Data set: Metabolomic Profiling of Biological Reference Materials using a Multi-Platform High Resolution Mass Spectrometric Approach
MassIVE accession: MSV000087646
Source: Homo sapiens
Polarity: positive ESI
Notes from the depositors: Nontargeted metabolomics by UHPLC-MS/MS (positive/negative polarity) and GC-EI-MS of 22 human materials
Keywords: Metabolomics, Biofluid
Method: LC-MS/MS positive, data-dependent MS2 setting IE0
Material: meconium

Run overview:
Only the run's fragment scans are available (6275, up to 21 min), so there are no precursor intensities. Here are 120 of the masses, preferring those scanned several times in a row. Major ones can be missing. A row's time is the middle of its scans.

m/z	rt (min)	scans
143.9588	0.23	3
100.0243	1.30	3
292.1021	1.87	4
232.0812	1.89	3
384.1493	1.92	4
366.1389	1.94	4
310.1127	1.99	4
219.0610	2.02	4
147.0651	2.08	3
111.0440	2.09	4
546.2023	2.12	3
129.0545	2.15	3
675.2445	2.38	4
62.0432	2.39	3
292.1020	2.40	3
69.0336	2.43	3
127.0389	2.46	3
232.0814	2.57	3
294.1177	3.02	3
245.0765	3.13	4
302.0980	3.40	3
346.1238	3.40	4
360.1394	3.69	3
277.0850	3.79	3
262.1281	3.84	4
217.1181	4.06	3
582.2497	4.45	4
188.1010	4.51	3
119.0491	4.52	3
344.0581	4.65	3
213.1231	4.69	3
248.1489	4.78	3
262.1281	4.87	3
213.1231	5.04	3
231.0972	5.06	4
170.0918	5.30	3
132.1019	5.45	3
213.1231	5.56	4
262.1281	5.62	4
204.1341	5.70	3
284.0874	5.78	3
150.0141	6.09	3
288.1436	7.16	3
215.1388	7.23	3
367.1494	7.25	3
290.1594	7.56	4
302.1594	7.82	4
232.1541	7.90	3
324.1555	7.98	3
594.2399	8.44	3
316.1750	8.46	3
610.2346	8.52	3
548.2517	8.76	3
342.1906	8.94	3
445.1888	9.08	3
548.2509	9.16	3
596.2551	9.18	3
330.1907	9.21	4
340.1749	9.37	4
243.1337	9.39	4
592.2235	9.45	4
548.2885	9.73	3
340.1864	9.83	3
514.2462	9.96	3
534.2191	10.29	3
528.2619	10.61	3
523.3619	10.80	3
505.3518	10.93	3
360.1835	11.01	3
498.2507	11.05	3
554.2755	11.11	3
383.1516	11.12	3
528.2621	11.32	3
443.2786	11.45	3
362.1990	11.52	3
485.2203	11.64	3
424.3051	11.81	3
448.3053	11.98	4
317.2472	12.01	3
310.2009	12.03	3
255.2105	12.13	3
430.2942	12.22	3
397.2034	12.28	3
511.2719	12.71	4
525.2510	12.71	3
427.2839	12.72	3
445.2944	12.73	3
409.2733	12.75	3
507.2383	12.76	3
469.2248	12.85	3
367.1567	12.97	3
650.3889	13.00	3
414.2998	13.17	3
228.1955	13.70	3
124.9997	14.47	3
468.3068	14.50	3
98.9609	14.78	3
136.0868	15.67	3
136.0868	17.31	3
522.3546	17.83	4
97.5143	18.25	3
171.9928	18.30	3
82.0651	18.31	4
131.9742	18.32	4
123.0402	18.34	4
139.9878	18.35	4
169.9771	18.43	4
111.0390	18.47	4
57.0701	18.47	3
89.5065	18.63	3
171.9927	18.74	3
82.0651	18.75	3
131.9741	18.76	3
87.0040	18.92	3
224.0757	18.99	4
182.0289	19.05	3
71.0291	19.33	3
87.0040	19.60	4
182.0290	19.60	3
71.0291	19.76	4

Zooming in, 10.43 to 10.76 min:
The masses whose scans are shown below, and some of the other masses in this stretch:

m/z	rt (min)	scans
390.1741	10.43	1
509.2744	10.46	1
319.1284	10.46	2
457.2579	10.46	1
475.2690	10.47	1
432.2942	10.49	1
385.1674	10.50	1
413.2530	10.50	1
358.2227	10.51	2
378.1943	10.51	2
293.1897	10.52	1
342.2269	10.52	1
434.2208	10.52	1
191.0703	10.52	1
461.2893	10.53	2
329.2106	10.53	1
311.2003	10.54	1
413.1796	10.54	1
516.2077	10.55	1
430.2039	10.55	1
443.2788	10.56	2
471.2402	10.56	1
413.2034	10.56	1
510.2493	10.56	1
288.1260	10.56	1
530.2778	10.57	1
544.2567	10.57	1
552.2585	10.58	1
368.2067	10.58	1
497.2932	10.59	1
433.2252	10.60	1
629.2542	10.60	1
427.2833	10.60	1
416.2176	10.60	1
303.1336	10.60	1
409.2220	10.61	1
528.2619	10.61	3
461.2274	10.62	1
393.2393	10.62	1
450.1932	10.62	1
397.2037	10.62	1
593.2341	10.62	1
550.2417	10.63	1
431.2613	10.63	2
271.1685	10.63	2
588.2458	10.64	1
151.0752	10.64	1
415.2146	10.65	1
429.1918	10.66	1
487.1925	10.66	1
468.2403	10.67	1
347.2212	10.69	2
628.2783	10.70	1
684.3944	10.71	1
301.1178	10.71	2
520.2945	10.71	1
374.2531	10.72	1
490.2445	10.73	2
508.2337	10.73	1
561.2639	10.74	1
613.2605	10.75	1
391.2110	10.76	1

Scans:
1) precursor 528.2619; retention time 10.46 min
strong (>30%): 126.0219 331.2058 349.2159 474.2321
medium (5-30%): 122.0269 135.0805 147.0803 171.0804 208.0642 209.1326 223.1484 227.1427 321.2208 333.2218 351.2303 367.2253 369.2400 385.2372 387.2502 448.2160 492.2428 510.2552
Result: Ion formula probably C26H42NO8S+. Estimated probability 0.65.
Peak assignments:
- 492.2428 C26H38NO6S+
- 474.2321 C26H36NO5S+
- 448.2160 C24H34NO5S+
- 385.2372 C24H33O4+
- 367.2253 C24H31O3+
- 351.2303 C24H31O2+
- 349.2159 C24H29O2+
- 333.2218 C24H29O+
- 331.2058 C24H27O+
- 321.2208 C23H29O+
- 227.1427 C16H19O+
- 223.1484 C17H19+
- 209.1326 C16H17+
- 208.0642 C7H14NO4S+
- 171.0804 C12H11O+
- 147.0803 C10H11O+
- 135.0805 C9H11O+
- 126.0219 C2H8NO3S+
- 122.0269 C3H8NO2S+

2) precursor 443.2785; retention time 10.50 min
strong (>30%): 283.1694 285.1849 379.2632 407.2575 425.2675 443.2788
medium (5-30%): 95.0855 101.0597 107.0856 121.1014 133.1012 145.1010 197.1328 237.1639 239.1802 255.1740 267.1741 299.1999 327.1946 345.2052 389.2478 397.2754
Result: Composition C27H39O5+; not identified further. Estimated probability 1.00.
Peak assignments:
- 443.2788 C27H39O5+ (precursor)
- 425.2675 C27H37O4+
- 407.2575 C27H35O3+
- 389.2478 C27H33O2+
- 379.2632 C26H35O2+
- 345.2052 C21H29O4+
- 327.1946 C21H27O3+
- 299.1999 C20H27O2+
- 285.1849 C19H25O2+
- 283.1694 C19H23O2+
- 267.1741 C19H23O+
- 255.1740 C18H23O+
- 239.1802 C18H23+
- 237.1639 C18H21+
- 197.1328 C15H17+
- 145.1010 C11H13+
- 133.1012 C10H13+
- 121.1014 C9H13+
- 107.0856 C8H11+
- 101.0597 C5H9O2+
- 95.0855 C7H11+

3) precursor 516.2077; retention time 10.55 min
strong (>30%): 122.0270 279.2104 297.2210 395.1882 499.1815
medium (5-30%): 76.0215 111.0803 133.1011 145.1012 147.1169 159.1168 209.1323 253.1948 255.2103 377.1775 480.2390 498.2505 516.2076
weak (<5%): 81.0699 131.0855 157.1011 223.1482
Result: Ion C24H38NO7S2+, likely [M+H]+ of C24H37NO7S2; structure open. Estimated probability 0.70.
Possible structures for C24H37NO7S2 [M+H]+ (probability):
- 0.15 CC(=O)C1C(SCC(N)C(=O)O)CC2C3CC=C4CC(OS(=O)(=O)O)CCC4(C)C3CCC21C (in silico)
- 0.85 none of these
Peak assignments:
- 516.2076 C24H38NO7S2+ (precursor)
- 499.1815 C24H35O7S2+
- 395.1882 C21H31O5S+
- 377.1775 C21H29O4S+
- 297.2210 C21H29O+
- 279.2104 C21H27+
- 255.2103 C19H27+
- 253.1948 C19H25+
- 223.1482 C17H19+
- 209.1323 C16H17+
- 159.1168 C12H15+
- 157.1011 C12H13+
- 147.1169 C11H15+
- 145.1012 C11H13+
- 133.1011 C10H13+
- 131.0855 C10H11+
- 122.0270 C3H8NO2S+
- 111.0803 C7H11O+
- 81.0699 C6H9+
- 76.0215 C2H6NS+

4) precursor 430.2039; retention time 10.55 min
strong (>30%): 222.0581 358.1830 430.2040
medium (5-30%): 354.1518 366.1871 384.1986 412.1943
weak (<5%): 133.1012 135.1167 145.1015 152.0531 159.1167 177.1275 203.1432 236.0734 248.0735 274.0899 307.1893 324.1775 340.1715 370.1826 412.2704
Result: Ion C24H32NO4S+, likely [M+H]+ of C24H31NO4S; structure open. Estimated probability 0.83.
Peak assignments:
- 430.2040 C24H32NO4S+ (precursor)
- 412.1943 C24H30NO3S+
- 384.1986 C23H30NO2S+
- 370.1826 C22H28NO2S+
- 366.1871 C23H28NOS+
- 358.1830 C21H28NO2S+
- 354.1518 C21H24NO2S+
- 307.1893 C18H27O4+
- 236.0734 C12H14NO2S+
- 222.0581 C11H12NO2S+
- 177.1275 C12H17O+
- 135.1167 C10H15+

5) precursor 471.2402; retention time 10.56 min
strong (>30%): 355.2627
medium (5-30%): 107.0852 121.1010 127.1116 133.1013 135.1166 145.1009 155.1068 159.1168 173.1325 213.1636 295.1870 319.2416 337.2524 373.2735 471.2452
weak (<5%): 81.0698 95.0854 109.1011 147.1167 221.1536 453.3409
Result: Ion formula probably C24H39O7S+. Much of the strong signal is not assigned to this ion.

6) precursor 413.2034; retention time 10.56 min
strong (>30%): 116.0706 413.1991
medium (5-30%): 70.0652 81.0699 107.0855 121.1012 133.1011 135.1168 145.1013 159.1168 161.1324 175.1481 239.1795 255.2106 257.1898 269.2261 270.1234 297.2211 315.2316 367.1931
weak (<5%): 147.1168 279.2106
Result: By mass alone: 161.1324 C12H17+, 159.1168 C12H15+, 147.1168 C11H15+, 145.1013 C11H13+, 135.1168 C10H15+, 133.1011 C10H13+, 121.1012 C9H13+, 116.0706 C5H10NO2+, 107.0855 C8H11+, 81.0699 C6H9+, 70.0652 C4H8N+.

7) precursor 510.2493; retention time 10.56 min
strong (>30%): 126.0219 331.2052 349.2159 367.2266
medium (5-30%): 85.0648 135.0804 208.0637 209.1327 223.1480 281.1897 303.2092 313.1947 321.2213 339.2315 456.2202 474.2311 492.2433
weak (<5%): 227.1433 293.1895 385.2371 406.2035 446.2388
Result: Ion formula probably C26H40NO7S+. Estimated probability 0.58.
Peak assignments:
- 492.2433 C26H38NO6S+
- 474.2311 C26H36NO5S+
- 456.2202 C26H34NO4S+
- 406.2035 C22H32NO4S+
- 385.2371 C24H33O4+
- 367.2266 C24H31O3+
- 349.2159 C24H29O2+
- 339.2315 C23H31O2+
- 331.2052 C24H27O+
- 321.2213 C23H29O+
- 313.1947 C24H25+
- 293.1895 C21H25O+
- 281.1897 C20H25O+
- 227.1433 C16H19O+
- 223.1480 C17H19+
- 209.1327 C16H17+
- 208.0637 C7H14NO4S+
- 135.0804 C9H11O+
- 126.0219 C2H8NO3S+
- 85.0648 C5H9O+

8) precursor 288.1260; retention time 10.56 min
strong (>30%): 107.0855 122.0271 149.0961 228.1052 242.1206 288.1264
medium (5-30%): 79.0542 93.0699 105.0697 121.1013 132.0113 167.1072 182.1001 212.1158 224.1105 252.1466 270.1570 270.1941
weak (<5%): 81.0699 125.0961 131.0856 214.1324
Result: Ion C13H22NO4S+, likely [M+H]+ of C13H21NO4S; structure open. Estimated probability 0.85.
Peak assignments:
- 288.1264 C13H22NO4S+ (precursor)
- 242.1206 C12H20NO2S+
- 228.1052 C11H18NO2S+
- 224.1105 C12H18NOS+
- 182.1001 C10H16NS+
- 167.1072 C10H15O2+
- 149.0961 C10H13O+
- 132.0113 C4H6NO2S+
- 131.0856 C10H11+
- 125.0961 C8H13O+
- 122.0271 C3H8NO2S+
- 121.1013 C9H13+
- 107.0855 C8H11+
- 105.0697 C8H9+
- 93.0699 C7H9+
- 81.0699 C6H9+
- 79.0542 C6H7+

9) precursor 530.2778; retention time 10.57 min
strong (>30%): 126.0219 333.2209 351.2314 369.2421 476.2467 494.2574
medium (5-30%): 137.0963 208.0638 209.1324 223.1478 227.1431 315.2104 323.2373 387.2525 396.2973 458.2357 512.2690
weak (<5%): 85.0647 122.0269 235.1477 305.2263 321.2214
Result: Ion C26H44NO8S+, likely [M+H]+ of C26H43NO8S; structure open. Estimated probability 0.94. Likely class: Steroids and steroid derivatives.
Possible structures for C26H43NO8S [M+H]+ (probability):
- 0.27 CC(C=CC(=O)NCCS(=O)(=O)O)C1CCC2C3C(O)C(O)C4CC(O)CCC4(C)C3CC(O)C12C
- 0.03 CC(C=CC(=O)NCCS(=O)(=O)O)C1CCC2C3C(O)C(O)C4CC(O)C(O)CC4(C)C3CCC12C (in silico)
- 0.70 none of these
Peak assignments:
- 512.2690 C26H42NO7S+
- 494.2574 C26H40NO6S+
- 476.2467 C26H38NO5S+
- 458.2357 C26H36NO4S+
- 387.2525 C24H35O4+
- 369.2421 C24H33O3+
- 351.2314 C24H31O2+
- 333.2209 C24H29O+
- 323.2373 C23H31O+
- 315.2104 C24H27+
- 305.2263 C23H29+
- 235.1477 C18H19+
- 227.1431 C16H19O+
- 223.1478 C17H19+
- 209.1324 C16H17+
- 208.0638 C7H14NO4S+
- 137.0963 C9H13O+
- 126.0219 C2H8NO3S+
- 122.0269 C3H8NO2S+

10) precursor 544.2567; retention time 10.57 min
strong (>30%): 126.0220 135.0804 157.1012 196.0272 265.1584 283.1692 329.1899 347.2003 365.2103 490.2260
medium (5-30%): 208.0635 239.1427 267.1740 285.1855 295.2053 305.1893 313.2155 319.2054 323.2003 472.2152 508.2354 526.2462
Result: Ion C26H42NO9S+, likely [M+H]+ of C26H41NO9S; structure open. Estimated probability 0.92.
Peak assignments:
- 526.2462 C26H40NO8S+
- 508.2354 C26H38NO7S+
- 490.2260 C26H36NO6S+
- 472.2152 C26H34NO5S+
- 365.2103 C24H29O3+
- 347.2003 C24H27O2+
- 329.1899 C24H25O+
- 319.2054 C23H27O+
- 313.2155 C21H29O2+
- 295.2053 C21H27O+
- 285.1855 C19H25O2+
- 283.1692 C19H23O2+
- 267.1740 C19H23O+
- 265.1584 C19H21O+
- 239.1427 C17H19O+
- 208.0635 C7H14NO4S+
- 196.0272 C5H10NO5S+
- 157.1012 C12H13+
- 135.0804 C9H11O+
- 126.0220 C2H8NO3S+

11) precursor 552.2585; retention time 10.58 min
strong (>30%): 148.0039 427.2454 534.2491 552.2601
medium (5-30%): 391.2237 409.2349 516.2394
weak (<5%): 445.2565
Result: Elutes with scan 9, and the two masses fit one molecule, C26H43NO8S, as [M+H]+ there and [M+Na]+ here. So this ion is probably C26H43NNaO8S+.
Peak assignments:
- 552.2601 C26H43NNaO8S+ (precursor)
- 534.2491 C26H41NNaO7S+
- 427.2454 C24H36NaO5+
- 148.0039 C2H7NNaO3S+

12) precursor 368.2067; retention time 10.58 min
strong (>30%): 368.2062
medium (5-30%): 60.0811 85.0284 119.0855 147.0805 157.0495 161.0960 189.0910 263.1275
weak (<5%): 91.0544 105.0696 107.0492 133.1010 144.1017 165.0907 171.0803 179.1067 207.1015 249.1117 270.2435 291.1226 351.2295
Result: Ion C19H30NO6+, likely [M+H]+ of C19H29NO6; structure open. Estimated probability 0.85.
Peak assignments:
- 368.2062 C19H30NO6+ (precursor)
- 291.1226 C16H19O5+
- 263.1275 C15H19O4+
- 249.1117 C14H17O4+
- 207.1015 C12H15O3+
- 189.0910 C12H13O2+
- 179.1067 C11H15O2+
- 171.0803 C12H11O+
- 165.0907 C10H13O2+
- 161.0960 C11H13O+
- 157.0495 C7H9O4+
- 147.0805 C10H11O+
- 144.1017 C7H14NO2+
- 133.1010 C10H13+
- 119.0855 C9H11+
- 107.0492 C7H7O+
- 105.0696 C8H9+
- 91.0544 C7H7+
- 85.0284 C4H5O2+
- 60.0811 C3H10N+

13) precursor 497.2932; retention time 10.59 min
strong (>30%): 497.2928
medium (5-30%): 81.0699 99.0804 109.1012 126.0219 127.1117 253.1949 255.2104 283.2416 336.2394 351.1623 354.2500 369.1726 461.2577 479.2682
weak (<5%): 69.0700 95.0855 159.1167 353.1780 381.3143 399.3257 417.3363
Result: Losses from the precursor: SO3 to 417.3363. By mass alone: 159.1167 C12H15+, 127.1117 C8H15O+, 109.1012 C8H13+, 99.0804 C6H11O+, 95.0855 C7H11+, 81.0699 C6H9+, 69.0700 C5H9+.

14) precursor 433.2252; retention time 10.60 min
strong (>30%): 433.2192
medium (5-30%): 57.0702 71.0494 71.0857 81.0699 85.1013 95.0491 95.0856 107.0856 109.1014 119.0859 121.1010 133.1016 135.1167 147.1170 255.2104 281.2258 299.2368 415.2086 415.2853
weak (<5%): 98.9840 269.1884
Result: By mass alone: 147.1170 C11H15+, 135.1167 C10H15+, 133.1016 C10H13+, 121.1010 C9H13+, 119.0859 C9H11+, 109.1014 C8H13+, 107.0856 C8H11+, 95.0856 C7H11+, 95.0491 C6H7O+, 85.1013 C6H13+, 81.0699 C6H9+, 71.0857 C5H11+, 71.0494 C4H7O+, 57.0702 C4H9+.

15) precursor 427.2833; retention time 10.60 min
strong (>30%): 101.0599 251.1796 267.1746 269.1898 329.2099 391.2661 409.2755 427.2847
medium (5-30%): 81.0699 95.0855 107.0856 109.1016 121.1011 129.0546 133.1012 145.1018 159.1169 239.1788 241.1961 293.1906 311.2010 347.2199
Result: Composition C27H39O4+; not identified further. Estimated probability 0.93.
Peak assignments:
- 427.2847 C27H39O4+ (precursor)
- 329.2099 C21H29O3+
- 311.2010 C21H27O2+
- 293.1906 C21H25O+
- 269.1898 C19H25O+
- 267.1746 C19H23O+
- 251.1796 C19H23+
- 239.1788 C18H23+
- 159.1169 C12H15+
- 145.1018 C11H13+
- 133.1012 C10H13+
- 129.0546 C6H9O3+
- 121.1011 C9H13+
- 109.1016 C8H13+
- 107.0856 C8H11+
- 101.0599 C5H9O2+
- 95.0855 C7H11+
- 81.0699 C6H9+

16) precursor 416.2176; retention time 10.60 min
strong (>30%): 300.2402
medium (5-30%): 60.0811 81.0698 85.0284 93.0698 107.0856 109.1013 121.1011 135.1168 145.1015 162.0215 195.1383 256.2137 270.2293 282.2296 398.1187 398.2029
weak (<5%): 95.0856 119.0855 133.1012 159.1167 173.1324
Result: By mass alone: 145.1015 C11H13+, 135.1168 C10H15+, 121.1011 C9H13+, 109.1013 C8H13+, 107.0856 C8H11+, 93.0698 C7H9+, 85.0284 C4H5O2+, 81.0698 C6H9+, 60.0811 C3H10N+. Commonly read as 85.0284 (the acylcarnitine marker), though other structures fit.

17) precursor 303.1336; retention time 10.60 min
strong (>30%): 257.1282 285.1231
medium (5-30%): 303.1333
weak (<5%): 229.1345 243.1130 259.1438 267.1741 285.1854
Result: Ion C16H19N2O4+, likely [M+H]+ of C16H18N2O4; structure open. Estimated probability 0.91.
Possible structures for C16H18N2O4 [M+H]+ (probability):
- 0.10 C=CC1=C(C)C(=CC2=C(C)C(CCC(=O)O)C(=O)N2)NC1=O
- 0.07 CCC1=C(C)C(=O)NC1=CC1=NC(=O)C(CCC(=O)O)=C1C (in silico)
- 0.83 none of these
Peak assignments:
- 303.1333 C16H19N2O4+ (precursor)
- 285.1231 C16H17N2O3+
- 259.1438 C15H19N2O2+
- 257.1282 C15H17N2O2+
- 243.1130 C14H15N2O2+

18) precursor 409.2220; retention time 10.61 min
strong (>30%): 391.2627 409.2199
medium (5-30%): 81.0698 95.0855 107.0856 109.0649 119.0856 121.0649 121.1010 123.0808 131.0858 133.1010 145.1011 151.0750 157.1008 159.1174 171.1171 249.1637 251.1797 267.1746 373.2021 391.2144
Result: Ion C22H33O7+, likely [M+H]+ of C22H32O7; structure open. Estimated probability 0.75.
Peak assignments:
- 409.2199 C22H33O7+ (precursor)
- 373.2021 C22H29O5+
- 267.1746 C19H23O+
- 251.1797 C19H23+
- 249.1637 C19H21+
- 171.1171 C13H15+
- 159.1174 C12H15+
- 157.1008 C12H13+
- 151.0750 C9H11O2+
- 145.1011 C11H13+
- 133.1010 C10H13+
- 131.0858 C10H11+
- 123.0808 C8H11O+
- 121.1010 C9H13+
- 121.0649 C8H9O+
- 119.0856 C9H11+
- 109.0649 C7H9O+
- 107.0856 C8H11+
- 95.0855 C7H11+
- 81.0698 C6H9+

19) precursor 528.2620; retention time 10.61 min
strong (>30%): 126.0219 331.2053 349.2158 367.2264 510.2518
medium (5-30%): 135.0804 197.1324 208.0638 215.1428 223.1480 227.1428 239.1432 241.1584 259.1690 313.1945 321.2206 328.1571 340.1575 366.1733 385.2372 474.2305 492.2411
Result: Ion formula probably C26H42NO8S+. Estimated probability 0.65.
Peak assignments:
- 510.2518 C26H40NO7S+
- 492.2411 C26H38NO6S+
- 474.2305 C26H36NO5S+
- 385.2372 C24H33O4+
- 367.2264 C24H31O3+
- 366.1733 C19H28NO4S+
- 349.2158 C24H29O2+
- 340.1575 C17H26NO4S+
- 331.2053 C24H27O+
- 328.1571 C16H26NO4S+
- 321.2206 C23H29O+
- 313.1945 C24H25+
- 259.1690 C17H23O2+
- 241.1584 C17H21O+
- 239.1432 C17H19O+
- 227.1428 C16H19O+
- 223.1480 C17H19+
- 215.1428 C15H19O+
- 208.0638 C7H14NO4S+
- 197.1324 C15H17+
- 135.0804 C9H11O+
- 126.0219 C2H8NO3S+

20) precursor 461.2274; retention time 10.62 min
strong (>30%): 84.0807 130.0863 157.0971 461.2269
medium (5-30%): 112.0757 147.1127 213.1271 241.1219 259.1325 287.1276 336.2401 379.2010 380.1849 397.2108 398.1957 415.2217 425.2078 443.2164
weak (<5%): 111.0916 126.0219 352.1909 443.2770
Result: Ion C24H33N2O7+, likely [M+H]+ of C24H32N2O7; structure open. Estimated probability 0.72.
Peak assignments:
- 461.2269 C24H33N2O7+ (precursor)
- 443.2164 C24H31N2O6+
- 425.2078 C24H29N2O5+
- 415.2217 C23H31N2O5+
- 398.1957 C23H28NO5+
- 397.2108 C23H29N2O4+
- 380.1849 C23H26NO4+
- 379.2010 C23H27N2O3+
- 287.1276 C17H19O4+
- 259.1325 C16H19O3+
- 241.1219 C16H17O2+
- 213.1271 C15H17O+
- 157.0971 C7H13N2O2+
- 147.1127 C6H15N2O2+
- 130.0863 C6H12NO2+
- 112.0757 C6H10NO+
- 84.0807 C5H10N+

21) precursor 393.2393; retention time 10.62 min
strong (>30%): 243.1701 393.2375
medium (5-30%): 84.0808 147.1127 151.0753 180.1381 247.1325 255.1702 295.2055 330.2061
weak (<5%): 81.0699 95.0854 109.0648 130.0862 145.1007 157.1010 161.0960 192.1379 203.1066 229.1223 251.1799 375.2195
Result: Ion C21H33N2O5+, likely [M+H]+ of C21H32N2O5; structure open. Estimated probability 0.71.
Peak assignments:
- 393.2375 C21H33N2O5+ (precursor)
- 330.2061 C20H28NO3+
- 255.1702 C13H23N2O3+
- 247.1325 C15H19O3+
- 243.1701 C12H23N2O3+
- 229.1223 C15H17O2+
- 192.1379 C12H18NO+
- 180.1381 C11H18NO+
- 151.0753 C9H11O2+
- 147.1127 C6H15N2O2+
- 130.0862 C6H12NO2+
- 109.0648 C7H9O+
- 84.0808 C5H10N+
- 81.0699 C6H9+

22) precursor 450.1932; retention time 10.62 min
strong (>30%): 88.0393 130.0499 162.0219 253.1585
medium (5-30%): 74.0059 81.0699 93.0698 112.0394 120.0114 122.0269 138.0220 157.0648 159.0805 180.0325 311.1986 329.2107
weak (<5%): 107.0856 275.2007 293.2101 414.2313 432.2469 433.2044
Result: Ion C23H32NO6S+, likely [M+H]+ of C23H31NO6S; structure open. Estimated probability 0.88.
Peak assignments:
- 329.2107 C21H29O3+
- 275.2007 C18H27O2+
- 253.1585 C18H21O+
- 180.0325 C5H10NO4S+
- 162.0219 C5H8NO3S+
- 159.0805 C11H11O+
- 157.0648 C11H9O+
- 138.0220 C3H8NO3S+
- 130.0499 C5H8NO3+
- 122.0269 C3H8NO2S+
- 120.0114 C3H6NO2S+
- 112.0394 C5H6NO2+
- 93.0698 C7H9+
- 88.0393 C3H6NO2+
- 81.0699 C6H9+
- 74.0059 C2H4NS+

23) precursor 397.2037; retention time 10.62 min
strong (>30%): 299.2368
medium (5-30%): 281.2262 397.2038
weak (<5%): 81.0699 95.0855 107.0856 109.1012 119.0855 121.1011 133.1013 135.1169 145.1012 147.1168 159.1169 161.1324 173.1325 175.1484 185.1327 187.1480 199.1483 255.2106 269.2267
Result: Ion C21H33O5S+, likely [M+H]+ of C21H32O5S; structure open. Estimated probability 0.84. Likely class: Steroids and steroid derivatives.
Possible structures for C21H32O5S [M+H]+ (probability):
- 0.09 CC(=O)C1=CCC2C3CCC4CC(OS(=O)(=O)O)CCC4(C)C3CCC12C (in silico)
- 0.03 CC(=O)C1CCC2C3CC=C4CCCC(OS(=O)(=O)O)C4(C)C3CCC12C
- 0.88 none of these
Peak assignments:
- 397.2038 C21H33O5S+ (precursor)
- 299.2368 C21H31O+
- 161.1324 C12H17+
- 147.1168 C11H15+
- 135.1169 C10H15+
- 107.0856 C8H11+
- 81.0699 C6H9+

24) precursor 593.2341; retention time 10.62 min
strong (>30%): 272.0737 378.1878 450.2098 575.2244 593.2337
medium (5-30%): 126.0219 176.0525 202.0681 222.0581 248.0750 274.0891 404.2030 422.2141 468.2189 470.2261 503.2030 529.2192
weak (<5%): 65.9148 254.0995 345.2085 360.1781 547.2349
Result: Losses from the precursor: H2O to 575.2244, CH2O2 + H2O to 529.2192. Tentative formulas, best first: C31H38N4O4PS+, score 0.18.

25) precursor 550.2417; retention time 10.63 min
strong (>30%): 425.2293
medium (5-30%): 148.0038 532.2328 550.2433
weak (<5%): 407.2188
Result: Ion C26H41NNaO8S+, likely [M+Na]+ of C26H41NO8S; structure open. Estimated probability 0.97. Likely class: Steroids and steroid derivatives.
Peak assignments:
- 550.2433 C26H41NNaO8S+ (precursor)
- 532.2328 C26H39NNaO7S+
- 425.2293 C24H34NaO5+

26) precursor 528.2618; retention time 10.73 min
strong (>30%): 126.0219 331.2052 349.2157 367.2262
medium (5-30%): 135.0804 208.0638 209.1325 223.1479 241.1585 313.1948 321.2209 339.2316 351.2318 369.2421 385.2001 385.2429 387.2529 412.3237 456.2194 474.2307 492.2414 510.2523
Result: Ion formula probably C26H42NO8S+. Estimated probability 0.65.
Peak assignments:
- 510.2523 C26H40NO7S+
- 492.2414 C26H38NO6S+
- 474.2307 C26H36NO5S+
- 456.2194 C26H34NO4S+
- 387.2529 C24H35O4+
- 385.2429 C24H35NOS+•
- 385.2001 C23H29O5+
- 369.2421 C24H33O3+
- 367.2262 C24H31O3+
- 351.2318 C24H31O2+
- 349.2157 C24H29O2+
- 339.2316 C23H31O2+
- 331.2052 C24H27O+
- 321.2209 C23H29O+
- 313.1948 C24H25+
- 241.1585 C17H21O+
- 223.1479 C17H19+
- 209.1325 C16H17+
- 208.0638 C7H14NO4S+
- 135.0804 C9H11O+
- 126.0219 C2H8NO3S+

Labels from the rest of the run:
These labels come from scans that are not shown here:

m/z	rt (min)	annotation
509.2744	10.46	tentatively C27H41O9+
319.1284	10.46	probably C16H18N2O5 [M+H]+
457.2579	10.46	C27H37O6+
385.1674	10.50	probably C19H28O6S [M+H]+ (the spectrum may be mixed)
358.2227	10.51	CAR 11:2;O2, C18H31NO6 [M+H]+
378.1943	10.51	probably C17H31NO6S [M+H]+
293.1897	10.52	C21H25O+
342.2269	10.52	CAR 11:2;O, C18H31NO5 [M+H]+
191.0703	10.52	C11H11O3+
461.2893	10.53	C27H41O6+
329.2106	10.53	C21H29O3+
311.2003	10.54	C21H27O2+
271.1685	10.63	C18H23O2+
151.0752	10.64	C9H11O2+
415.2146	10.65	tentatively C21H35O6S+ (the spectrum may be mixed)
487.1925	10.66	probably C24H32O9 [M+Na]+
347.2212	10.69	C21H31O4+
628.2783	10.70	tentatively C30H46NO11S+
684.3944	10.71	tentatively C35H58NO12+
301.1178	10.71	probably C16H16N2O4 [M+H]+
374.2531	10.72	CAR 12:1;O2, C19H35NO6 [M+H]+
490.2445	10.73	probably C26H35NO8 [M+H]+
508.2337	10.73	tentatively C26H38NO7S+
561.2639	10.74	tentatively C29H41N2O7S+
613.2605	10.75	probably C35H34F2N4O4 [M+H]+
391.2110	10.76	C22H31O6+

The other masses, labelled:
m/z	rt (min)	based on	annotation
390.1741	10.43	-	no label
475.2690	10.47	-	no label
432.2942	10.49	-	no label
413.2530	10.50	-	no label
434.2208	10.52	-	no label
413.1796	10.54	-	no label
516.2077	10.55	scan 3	probably C24H37NO7S2 [M+H]+
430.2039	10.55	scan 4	probably C24H31NO4S [M+H]+
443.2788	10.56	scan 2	C27H39O5+
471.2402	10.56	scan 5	tentatively C24H39O7S+ (the spectrum may be mixed)
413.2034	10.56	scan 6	no label
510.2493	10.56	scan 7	tentatively C26H40NO7S+
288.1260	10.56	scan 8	probably C13H21NO4S [M+H]+
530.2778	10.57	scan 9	probably C26H43NO8S [M+H]+
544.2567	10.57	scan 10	probably C26H41NO9S [M+H]+
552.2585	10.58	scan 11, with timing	probably [M+Na]+ of the molecule that gives 530.2778 (C26H43NO8S)
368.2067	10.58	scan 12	probably C19H29NO6 [M+H]+
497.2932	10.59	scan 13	no label
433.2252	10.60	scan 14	no label
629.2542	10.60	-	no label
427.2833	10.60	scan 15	C27H39O4+
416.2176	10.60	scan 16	no label
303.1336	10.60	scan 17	probably C16H18N2O4 [M+H]+
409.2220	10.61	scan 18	probably C22H32O7 [M+H]+
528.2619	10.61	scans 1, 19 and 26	tentatively C26H42NO8S+
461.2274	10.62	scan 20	probably C24H32N2O7 [M+H]+
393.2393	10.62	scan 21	probably C21H32N2O5 [M+H]+
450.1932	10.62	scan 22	probably C23H31NO6S [M+H]+
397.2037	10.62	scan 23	probably C21H32O5S [M+H]+
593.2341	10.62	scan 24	no label
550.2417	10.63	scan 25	probably C26H41NO8S [M+Na]+
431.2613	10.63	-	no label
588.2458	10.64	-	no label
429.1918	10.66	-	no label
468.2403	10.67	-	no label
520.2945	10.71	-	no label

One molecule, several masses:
- At 10.57 min, 2 masses probably come from one molecule, C26H43NO8S: 530.2778 [M+H]+ and 552.2585 [M+Na]+.